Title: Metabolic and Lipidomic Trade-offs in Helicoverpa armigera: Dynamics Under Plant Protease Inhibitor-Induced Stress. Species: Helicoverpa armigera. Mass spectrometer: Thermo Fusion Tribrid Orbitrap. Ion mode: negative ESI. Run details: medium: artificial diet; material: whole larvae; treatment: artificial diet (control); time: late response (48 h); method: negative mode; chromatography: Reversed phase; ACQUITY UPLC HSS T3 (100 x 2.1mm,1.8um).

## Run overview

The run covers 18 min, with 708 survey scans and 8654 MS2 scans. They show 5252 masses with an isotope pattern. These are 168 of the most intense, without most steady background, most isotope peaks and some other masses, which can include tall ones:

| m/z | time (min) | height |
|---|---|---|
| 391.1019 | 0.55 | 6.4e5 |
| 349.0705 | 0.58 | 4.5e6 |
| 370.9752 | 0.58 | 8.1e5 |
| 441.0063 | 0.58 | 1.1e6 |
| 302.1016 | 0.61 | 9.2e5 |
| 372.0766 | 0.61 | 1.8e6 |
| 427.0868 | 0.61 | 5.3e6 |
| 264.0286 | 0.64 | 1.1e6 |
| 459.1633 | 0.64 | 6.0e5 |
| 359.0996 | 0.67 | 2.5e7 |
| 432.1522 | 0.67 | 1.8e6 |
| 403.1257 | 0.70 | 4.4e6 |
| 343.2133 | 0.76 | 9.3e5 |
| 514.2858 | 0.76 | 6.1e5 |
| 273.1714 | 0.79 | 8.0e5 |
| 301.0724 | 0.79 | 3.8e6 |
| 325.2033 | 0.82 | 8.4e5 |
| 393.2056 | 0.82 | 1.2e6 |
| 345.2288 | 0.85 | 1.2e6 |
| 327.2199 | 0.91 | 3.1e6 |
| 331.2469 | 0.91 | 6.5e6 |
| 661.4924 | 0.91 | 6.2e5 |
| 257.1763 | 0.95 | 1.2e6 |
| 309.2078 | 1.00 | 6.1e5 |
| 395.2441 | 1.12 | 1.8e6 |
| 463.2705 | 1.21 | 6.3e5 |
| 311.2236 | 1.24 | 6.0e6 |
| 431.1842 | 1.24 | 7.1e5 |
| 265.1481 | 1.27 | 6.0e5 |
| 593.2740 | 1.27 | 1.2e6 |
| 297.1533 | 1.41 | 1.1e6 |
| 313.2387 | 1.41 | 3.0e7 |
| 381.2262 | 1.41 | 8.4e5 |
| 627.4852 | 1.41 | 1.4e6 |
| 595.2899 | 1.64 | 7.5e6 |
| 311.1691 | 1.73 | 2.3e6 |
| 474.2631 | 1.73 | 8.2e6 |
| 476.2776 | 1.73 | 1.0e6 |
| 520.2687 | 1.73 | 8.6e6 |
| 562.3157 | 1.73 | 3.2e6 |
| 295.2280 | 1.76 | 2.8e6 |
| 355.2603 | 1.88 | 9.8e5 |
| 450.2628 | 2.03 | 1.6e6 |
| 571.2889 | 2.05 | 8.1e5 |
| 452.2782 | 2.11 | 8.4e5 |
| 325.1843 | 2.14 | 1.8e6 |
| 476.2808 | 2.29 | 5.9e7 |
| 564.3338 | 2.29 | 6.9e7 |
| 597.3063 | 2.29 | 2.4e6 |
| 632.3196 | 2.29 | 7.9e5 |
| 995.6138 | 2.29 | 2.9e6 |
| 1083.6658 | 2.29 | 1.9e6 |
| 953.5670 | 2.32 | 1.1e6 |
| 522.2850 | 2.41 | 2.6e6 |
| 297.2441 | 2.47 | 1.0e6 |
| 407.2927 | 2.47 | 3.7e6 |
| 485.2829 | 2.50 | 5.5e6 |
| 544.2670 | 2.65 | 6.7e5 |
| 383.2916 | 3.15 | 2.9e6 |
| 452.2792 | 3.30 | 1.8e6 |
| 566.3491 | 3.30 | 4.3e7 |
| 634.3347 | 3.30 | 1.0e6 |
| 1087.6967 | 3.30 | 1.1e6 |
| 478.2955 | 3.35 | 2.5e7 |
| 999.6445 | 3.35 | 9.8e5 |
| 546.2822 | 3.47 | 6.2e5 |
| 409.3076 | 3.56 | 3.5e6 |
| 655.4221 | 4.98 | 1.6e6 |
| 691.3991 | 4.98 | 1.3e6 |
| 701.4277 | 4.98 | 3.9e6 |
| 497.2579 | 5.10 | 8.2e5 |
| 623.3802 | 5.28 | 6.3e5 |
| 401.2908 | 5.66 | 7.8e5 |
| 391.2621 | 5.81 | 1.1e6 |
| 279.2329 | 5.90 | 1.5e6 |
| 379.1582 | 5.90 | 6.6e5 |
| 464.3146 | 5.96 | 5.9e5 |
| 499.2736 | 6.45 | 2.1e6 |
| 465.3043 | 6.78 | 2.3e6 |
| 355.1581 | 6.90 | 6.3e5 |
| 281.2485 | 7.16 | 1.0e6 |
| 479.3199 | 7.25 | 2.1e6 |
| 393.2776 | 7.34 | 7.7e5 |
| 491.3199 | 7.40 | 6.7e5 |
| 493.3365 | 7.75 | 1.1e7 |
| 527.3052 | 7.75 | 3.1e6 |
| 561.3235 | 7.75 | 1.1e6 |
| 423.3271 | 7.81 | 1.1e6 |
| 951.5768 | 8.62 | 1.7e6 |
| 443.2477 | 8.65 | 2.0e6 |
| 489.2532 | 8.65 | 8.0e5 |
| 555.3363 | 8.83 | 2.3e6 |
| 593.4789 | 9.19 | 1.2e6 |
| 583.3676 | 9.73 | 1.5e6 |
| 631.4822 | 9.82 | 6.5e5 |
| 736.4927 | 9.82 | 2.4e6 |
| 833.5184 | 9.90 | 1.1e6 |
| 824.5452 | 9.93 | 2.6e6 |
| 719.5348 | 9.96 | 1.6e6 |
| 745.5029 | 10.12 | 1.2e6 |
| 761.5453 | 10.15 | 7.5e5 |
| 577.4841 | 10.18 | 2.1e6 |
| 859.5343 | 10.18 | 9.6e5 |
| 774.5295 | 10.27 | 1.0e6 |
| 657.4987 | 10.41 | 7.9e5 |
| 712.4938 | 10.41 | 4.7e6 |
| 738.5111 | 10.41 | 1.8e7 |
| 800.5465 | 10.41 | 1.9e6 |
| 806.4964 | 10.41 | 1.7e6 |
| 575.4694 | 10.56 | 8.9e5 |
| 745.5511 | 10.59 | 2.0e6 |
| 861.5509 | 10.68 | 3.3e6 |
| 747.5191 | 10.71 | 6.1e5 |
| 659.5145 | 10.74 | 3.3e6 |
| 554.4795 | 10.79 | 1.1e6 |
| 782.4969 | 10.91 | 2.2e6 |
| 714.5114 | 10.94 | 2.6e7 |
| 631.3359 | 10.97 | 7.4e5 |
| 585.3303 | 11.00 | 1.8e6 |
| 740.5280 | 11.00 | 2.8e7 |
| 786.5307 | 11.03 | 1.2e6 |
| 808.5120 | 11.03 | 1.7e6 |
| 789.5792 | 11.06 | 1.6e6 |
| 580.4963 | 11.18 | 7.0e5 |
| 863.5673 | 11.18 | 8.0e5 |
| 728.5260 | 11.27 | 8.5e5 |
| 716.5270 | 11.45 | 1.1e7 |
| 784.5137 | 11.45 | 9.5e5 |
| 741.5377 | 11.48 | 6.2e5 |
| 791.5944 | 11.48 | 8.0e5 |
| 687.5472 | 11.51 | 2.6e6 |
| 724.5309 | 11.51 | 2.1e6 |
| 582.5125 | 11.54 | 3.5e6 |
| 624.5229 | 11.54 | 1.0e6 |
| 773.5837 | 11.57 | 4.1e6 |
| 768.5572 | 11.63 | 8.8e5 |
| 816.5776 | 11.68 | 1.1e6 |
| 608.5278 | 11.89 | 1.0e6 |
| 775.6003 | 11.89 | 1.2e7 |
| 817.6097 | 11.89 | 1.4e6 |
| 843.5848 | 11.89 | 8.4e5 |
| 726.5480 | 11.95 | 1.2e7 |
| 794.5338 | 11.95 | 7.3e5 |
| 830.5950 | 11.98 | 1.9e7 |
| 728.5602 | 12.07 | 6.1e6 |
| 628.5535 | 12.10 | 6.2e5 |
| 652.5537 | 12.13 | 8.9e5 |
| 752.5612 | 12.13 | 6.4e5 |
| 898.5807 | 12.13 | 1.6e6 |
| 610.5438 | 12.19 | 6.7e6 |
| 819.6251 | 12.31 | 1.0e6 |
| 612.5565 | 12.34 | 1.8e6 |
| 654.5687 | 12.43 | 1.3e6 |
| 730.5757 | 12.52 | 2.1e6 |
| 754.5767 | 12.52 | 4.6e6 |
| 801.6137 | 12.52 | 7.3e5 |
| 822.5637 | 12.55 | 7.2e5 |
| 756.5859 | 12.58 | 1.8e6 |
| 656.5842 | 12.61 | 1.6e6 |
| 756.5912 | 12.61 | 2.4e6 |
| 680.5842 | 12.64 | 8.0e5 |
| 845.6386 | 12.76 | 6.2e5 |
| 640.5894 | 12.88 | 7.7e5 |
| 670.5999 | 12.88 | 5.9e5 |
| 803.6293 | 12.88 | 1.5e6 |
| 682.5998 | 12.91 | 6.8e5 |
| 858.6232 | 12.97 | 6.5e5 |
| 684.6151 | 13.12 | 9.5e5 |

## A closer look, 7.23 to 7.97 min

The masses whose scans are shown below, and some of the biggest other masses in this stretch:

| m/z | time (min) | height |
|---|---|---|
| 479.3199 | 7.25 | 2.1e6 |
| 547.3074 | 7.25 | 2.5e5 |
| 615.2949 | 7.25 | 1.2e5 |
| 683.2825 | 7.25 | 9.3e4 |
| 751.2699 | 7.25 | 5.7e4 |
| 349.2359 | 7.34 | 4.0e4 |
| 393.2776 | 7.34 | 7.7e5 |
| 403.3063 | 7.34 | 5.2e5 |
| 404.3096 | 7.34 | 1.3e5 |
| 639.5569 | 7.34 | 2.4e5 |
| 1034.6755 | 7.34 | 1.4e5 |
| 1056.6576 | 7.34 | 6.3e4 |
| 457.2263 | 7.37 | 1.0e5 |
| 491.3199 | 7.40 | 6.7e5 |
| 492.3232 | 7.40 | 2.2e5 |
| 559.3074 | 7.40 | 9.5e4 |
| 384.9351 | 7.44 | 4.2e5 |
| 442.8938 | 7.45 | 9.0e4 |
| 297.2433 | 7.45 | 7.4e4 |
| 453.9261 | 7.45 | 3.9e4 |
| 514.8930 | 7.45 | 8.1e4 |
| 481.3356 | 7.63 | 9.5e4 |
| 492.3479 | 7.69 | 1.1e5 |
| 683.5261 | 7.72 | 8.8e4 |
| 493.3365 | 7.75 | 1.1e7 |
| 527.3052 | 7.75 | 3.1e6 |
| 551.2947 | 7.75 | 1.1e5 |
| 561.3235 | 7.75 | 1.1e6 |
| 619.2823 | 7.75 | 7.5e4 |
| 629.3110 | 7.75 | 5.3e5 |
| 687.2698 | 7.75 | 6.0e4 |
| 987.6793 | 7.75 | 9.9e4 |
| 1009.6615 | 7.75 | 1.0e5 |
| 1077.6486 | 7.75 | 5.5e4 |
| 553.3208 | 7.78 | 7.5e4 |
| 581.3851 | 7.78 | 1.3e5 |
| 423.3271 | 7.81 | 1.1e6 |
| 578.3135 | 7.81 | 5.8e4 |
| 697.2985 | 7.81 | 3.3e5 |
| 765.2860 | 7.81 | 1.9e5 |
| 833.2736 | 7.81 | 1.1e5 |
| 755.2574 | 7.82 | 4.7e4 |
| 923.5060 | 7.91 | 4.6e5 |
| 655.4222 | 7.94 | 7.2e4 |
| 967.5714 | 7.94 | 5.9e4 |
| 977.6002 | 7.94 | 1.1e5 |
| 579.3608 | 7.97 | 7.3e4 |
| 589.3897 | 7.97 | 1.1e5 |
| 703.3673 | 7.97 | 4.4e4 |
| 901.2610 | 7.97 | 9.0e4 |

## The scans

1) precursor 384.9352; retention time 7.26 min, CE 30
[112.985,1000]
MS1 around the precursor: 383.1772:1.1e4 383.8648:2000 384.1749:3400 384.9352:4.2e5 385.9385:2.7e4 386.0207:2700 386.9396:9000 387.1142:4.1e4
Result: Reads as salt cluster ion (C6O6F9Na2-). (p = 0.96)

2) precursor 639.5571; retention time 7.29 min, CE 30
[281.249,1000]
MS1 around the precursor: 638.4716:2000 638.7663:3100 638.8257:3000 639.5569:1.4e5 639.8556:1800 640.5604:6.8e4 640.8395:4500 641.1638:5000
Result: Tentative composition C39H75O6-.
Assigned peaks:
  281.249 = C18H33O2-

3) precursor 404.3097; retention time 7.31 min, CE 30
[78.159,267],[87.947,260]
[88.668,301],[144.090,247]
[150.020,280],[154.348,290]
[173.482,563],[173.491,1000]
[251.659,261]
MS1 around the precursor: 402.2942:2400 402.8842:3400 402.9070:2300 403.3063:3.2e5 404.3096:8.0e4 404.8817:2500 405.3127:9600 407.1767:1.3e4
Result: Tentative composition C22H43O6-. The selected precursor is its M+1 isotope peak.

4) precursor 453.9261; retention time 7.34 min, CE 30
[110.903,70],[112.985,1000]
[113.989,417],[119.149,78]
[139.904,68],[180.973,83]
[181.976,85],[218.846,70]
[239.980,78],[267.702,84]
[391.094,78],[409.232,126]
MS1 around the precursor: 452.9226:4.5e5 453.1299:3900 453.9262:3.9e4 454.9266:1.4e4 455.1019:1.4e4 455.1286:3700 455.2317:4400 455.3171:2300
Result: Likely inorganic or metal-containing ion. (p = 0.80)

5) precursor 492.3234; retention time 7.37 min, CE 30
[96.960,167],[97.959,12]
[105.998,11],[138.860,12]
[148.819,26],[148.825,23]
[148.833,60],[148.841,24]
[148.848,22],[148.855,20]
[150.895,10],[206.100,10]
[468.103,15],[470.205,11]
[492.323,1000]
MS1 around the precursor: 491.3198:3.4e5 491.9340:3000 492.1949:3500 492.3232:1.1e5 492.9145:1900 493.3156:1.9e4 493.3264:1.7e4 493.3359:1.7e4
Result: Tentative composition C29H47O4S-. The selected precursor is its M+1 isotope peak.

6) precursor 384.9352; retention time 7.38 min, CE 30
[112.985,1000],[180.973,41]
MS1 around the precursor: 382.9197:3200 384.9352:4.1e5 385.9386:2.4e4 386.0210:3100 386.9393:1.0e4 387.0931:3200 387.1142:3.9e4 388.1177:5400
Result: Reads as salt cluster ion (C6O6F9Na2-). (p = 0.96)

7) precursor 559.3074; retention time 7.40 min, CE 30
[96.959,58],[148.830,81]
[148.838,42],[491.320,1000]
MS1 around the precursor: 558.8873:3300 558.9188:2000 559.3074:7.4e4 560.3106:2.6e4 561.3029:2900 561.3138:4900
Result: Tentatively CCC(C=CC(C)C1CCC2C3CC=C4CC(OS(=O)(=O)O)CCC4(C)C3CCC12C)C(C)C or a related isomer (C29H48O4S, [M-H+HCOONa]-). Another ion of the same compound would help confirm this. (p = 0.66).
Assigned peaks:
  96.959 = HO4S-

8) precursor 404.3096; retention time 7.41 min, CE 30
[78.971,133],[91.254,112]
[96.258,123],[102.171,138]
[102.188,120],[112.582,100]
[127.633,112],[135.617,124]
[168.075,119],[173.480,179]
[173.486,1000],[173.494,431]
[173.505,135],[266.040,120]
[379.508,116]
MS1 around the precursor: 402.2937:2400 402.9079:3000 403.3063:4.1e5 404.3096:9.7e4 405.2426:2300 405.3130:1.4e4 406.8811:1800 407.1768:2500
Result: Tentative composition C22H43O6-. The selected precursor is its M+1 isotope peak.

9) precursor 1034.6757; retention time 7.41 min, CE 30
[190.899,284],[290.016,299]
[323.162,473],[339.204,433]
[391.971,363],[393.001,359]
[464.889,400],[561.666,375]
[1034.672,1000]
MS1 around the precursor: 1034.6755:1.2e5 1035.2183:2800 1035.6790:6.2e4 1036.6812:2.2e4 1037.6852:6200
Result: Tentatively Surfactin C, CC(C)CCCCCCCCCC1CC(O)=NC(CCC(=O)O)C(O)=NC(CC(C)C)C(O)=NC(CC(C)C)C(O)=NC(C(C)C)C(O)=NC(CC(=O)O)C(O)=NC(CC(C)C)C(O)=NC(CC(C)C)C(=O)O1 or a related isomer (C53H93N7O13, [M-H]-). (p = 0.61) Likely class: Peptidomimetics.

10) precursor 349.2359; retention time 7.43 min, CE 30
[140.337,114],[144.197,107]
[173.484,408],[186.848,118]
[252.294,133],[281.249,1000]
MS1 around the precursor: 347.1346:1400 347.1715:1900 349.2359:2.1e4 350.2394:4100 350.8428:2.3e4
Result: Tentative composition C19H34NaO4-. Another ion of the same compound would help confirm this. (p = 0.65).
Assigned peaks:
  281.249 = C18H33O2- loss of CHNaO2

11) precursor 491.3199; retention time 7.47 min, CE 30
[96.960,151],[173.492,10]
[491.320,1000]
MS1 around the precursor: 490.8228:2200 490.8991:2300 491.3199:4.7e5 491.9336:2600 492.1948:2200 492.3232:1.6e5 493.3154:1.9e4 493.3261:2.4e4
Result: Appears at about the same time as scan 7, and the two masses fit one molecule, C29H48O4S, as [M-H+HCOONa]- there and [M-H]- here. So this ion is probably C29H47O4S-.
Candidates for C29H48O4S [M-H]-, with the chance of each:
  Hymenosulfate, CC(=CC(C)C1CCC2C3CC=C4CC(OS(=O)(=O)O)CCC4(C)C3CCC12C)C(C)C(C)C 10%
  CCC(C=CC(C)C1CCC2C3CC=C4CC(OS(=O)(=O)O)CCC4(C)C3CCC12C)C(C)C 7%
  C=C(C)C(C)C=CC(C)C1CCC2(C)C3CCC4CC(OS(=O)(=O)O)CCC4(C)C3CCC12C 5%
  CC(C)C(CCC(C)C1CCC2C3CC=C4C5CC5(C)CCC4(C)C3CCC12C)OS(=O)(=O)O 4%
  something else 74%
Assigned peaks:
  96.960 = HO4S-
  491.320 = precursor

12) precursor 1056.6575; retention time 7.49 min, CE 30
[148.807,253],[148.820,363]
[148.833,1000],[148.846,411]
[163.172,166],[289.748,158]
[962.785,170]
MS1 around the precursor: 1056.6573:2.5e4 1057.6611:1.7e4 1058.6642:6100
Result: Comes out with scan 9, and the two masses fit one molecule, C53H93N7O13, as [M-H]- there and [M+Na-2H]- here. So this ion is probably C53H91N7NaO13-.

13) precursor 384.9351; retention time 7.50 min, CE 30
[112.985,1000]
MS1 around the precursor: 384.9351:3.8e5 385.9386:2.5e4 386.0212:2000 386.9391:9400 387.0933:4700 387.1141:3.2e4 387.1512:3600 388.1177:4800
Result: Reads as salt cluster ion (C6O6F9Na2-). (p = 0.96)

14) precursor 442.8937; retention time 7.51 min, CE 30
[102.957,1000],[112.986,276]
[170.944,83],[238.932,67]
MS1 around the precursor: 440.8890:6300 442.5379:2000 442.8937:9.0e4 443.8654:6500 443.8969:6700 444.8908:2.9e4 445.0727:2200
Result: Likely inorganic or metal-containing ion. (p = 0.80)

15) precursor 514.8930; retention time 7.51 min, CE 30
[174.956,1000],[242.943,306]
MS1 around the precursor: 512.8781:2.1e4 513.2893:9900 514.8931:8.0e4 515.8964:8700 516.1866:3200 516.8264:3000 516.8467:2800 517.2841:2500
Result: Likely inorganic or metal-containing ion. This scan alone may not settle the call. (p = 0.78)

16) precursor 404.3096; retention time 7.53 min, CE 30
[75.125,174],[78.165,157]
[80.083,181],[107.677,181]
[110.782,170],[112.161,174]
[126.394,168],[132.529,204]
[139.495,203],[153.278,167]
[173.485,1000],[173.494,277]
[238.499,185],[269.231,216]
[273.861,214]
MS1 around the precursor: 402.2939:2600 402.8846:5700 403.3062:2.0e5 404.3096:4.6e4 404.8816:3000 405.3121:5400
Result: Tentative composition C22H43O6-. The selected precursor is its M+1 isotope peak.

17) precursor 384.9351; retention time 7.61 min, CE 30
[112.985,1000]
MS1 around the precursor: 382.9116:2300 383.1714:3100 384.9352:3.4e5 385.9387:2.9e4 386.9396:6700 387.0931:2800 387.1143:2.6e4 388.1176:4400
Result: Reads as salt cluster ion (C6O6F9Na2-). (p = 0.96)

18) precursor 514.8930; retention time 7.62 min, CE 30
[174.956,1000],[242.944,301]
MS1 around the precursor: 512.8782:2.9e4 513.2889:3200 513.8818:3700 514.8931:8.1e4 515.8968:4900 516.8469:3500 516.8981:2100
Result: Likely inorganic or metal-containing ion. (p = 0.65)

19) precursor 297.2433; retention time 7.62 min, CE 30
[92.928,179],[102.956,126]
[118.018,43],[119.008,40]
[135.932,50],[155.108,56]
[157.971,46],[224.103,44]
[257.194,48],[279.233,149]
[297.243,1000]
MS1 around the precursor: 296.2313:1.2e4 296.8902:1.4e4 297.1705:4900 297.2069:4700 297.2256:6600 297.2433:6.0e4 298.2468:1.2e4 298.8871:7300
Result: The ion is C18H33O3-.

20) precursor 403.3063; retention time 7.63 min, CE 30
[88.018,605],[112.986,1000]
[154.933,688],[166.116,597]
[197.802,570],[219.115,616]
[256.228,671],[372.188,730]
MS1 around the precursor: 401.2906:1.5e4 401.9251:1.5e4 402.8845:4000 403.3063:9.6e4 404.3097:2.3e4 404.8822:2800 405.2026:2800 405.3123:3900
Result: Tentative composition C22H43O6-. This scan alone may not settle the call. Some main peaks are unassigned, so the spectrum may be mixed.

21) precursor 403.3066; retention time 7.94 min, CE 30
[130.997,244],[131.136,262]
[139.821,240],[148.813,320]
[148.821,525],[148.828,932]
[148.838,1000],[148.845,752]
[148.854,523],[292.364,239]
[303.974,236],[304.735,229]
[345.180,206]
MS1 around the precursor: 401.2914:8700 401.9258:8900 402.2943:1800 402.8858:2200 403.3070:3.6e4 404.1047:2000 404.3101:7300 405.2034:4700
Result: Tentative composition C22H43O6-. This scan alone may not settle the call. Some main peaks are unassigned, so the spectrum may be mixed.

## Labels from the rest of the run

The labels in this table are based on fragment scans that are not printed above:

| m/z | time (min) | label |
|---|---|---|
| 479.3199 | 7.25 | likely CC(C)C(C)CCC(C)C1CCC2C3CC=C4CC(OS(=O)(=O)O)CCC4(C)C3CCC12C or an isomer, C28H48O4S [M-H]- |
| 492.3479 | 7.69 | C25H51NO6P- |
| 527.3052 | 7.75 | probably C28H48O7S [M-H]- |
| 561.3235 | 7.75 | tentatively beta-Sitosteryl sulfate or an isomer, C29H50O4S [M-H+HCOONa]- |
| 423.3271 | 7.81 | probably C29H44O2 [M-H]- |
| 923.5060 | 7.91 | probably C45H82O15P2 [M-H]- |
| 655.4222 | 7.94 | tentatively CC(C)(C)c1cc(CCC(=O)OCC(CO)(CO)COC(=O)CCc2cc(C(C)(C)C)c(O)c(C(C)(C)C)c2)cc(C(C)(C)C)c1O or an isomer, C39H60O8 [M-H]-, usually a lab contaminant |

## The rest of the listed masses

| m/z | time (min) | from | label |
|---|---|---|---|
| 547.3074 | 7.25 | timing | probably [M-H+HCOONa]- of the molecule that gives 479.3199 (C28H48O4S) |
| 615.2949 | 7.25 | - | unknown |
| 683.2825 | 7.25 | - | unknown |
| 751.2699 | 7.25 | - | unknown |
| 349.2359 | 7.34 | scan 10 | tentatively C19H34NaO4- |
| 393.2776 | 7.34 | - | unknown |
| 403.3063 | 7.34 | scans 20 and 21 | tentatively C22H43O6- (the spectrum may be mixed) |
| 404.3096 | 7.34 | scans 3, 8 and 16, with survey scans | probably an isotope peak of 403.3063 |
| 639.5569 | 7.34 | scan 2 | tentatively C39H75O6- |
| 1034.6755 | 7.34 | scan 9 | tentatively Surfactin C or an isomer, C53H93N7O13 [M-H]- |
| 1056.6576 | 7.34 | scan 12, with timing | probably [M+Na-2H]- of the molecule that gives 1034.6755 (tentatively Surfactin C or an isomer) |
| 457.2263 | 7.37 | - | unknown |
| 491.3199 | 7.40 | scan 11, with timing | probably [M-H]- of the molecule that gives 559.3074 (C29H48O4S) |
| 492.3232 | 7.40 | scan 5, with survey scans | probably an isotope peak of 491.3199 |
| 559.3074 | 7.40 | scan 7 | tentatively CCC(C=CC(C)C1CCC2C3CC=C4CC(OS(=O)(=O)O)CCC4(C)C3CCC12C)C(C)C or an isomer, C29H48O4S [M-H+HCOONa]- |
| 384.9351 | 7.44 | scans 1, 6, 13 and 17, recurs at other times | probably a salt cluster ion (perhaps background, or a peak's tail) |
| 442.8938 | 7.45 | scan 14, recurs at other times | probably an inorganic or metal-containing ion (perhaps background, or a peak's tail) |
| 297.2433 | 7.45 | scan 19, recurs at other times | probably C18H33O3- (perhaps background, or a peak's tail) |
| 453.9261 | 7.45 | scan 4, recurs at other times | probably an inorganic or metal-containing ion (perhaps background, or a peak's tail) |
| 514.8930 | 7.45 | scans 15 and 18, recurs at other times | probably an inorganic or metal-containing ion (perhaps background, or a peak's tail) |
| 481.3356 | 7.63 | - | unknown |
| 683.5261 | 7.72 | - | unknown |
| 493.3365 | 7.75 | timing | probably [M-H]- of the molecule that gives 561.3235 (tentatively beta-Sitosteryl sulfate or an isomer) |
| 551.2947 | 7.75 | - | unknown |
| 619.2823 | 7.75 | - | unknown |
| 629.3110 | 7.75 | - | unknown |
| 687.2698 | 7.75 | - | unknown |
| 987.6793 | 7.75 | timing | probably [2M-H]- of the molecule that gives 561.3235 (tentatively beta-Sitosteryl sulfate or an isomer) |
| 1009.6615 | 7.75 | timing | probably [2M+Na-2H]- of the molecule that gives 561.3235 (tentatively beta-Sitosteryl sulfate or an isomer) |
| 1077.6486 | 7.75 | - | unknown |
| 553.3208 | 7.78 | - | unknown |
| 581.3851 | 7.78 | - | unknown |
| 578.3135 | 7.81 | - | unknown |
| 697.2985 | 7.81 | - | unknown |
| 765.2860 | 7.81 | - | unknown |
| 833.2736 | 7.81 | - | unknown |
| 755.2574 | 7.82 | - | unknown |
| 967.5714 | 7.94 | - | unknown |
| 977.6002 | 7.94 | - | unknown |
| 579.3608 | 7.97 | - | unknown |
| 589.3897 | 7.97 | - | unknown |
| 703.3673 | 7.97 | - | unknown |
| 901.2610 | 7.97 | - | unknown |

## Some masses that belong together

- At 7.25 min, 2 masses probably come from one molecule, likely CC(C)C(C)CCC(C)C1CCC2C3CC=C4CC(OS(=O)(=O)O)CCC4(C)C3CCC12C or an isomer (C28H48O4S): 479.3199 [M-H]- and 547.3074 [M-H+HCOONa]-.
- At 7.34 min, 2 masses probably come from one molecule, tentatively Surfactin C or an isomer (C53H93N7O13): 1034.6755 [M-H]- and 1056.6576 [M+Na-2H]-.
- At 7.40 min, 2 masses probably come from one molecule, tentatively CCC(C=CC(C)C1CCC2C3CC=C4CC(OS(=O)(=O)O)CCC4(C)C3CCC12C)C(C)C or an isomer (C29H48O4S): 559.3074 [M-H+HCOONa]- and 491.3199 [M-H]-.
- At 7.75 min, 4 masses probably come from one molecule, tentatively beta-Sitosteryl sulfate or an isomer (C29H50O4S): 561.3235 [M-H+HCOONa]-, 493.3365 [M-H]-, 987.6793 [2M-H]- and 1009.6615 [2M+Na-2H]-.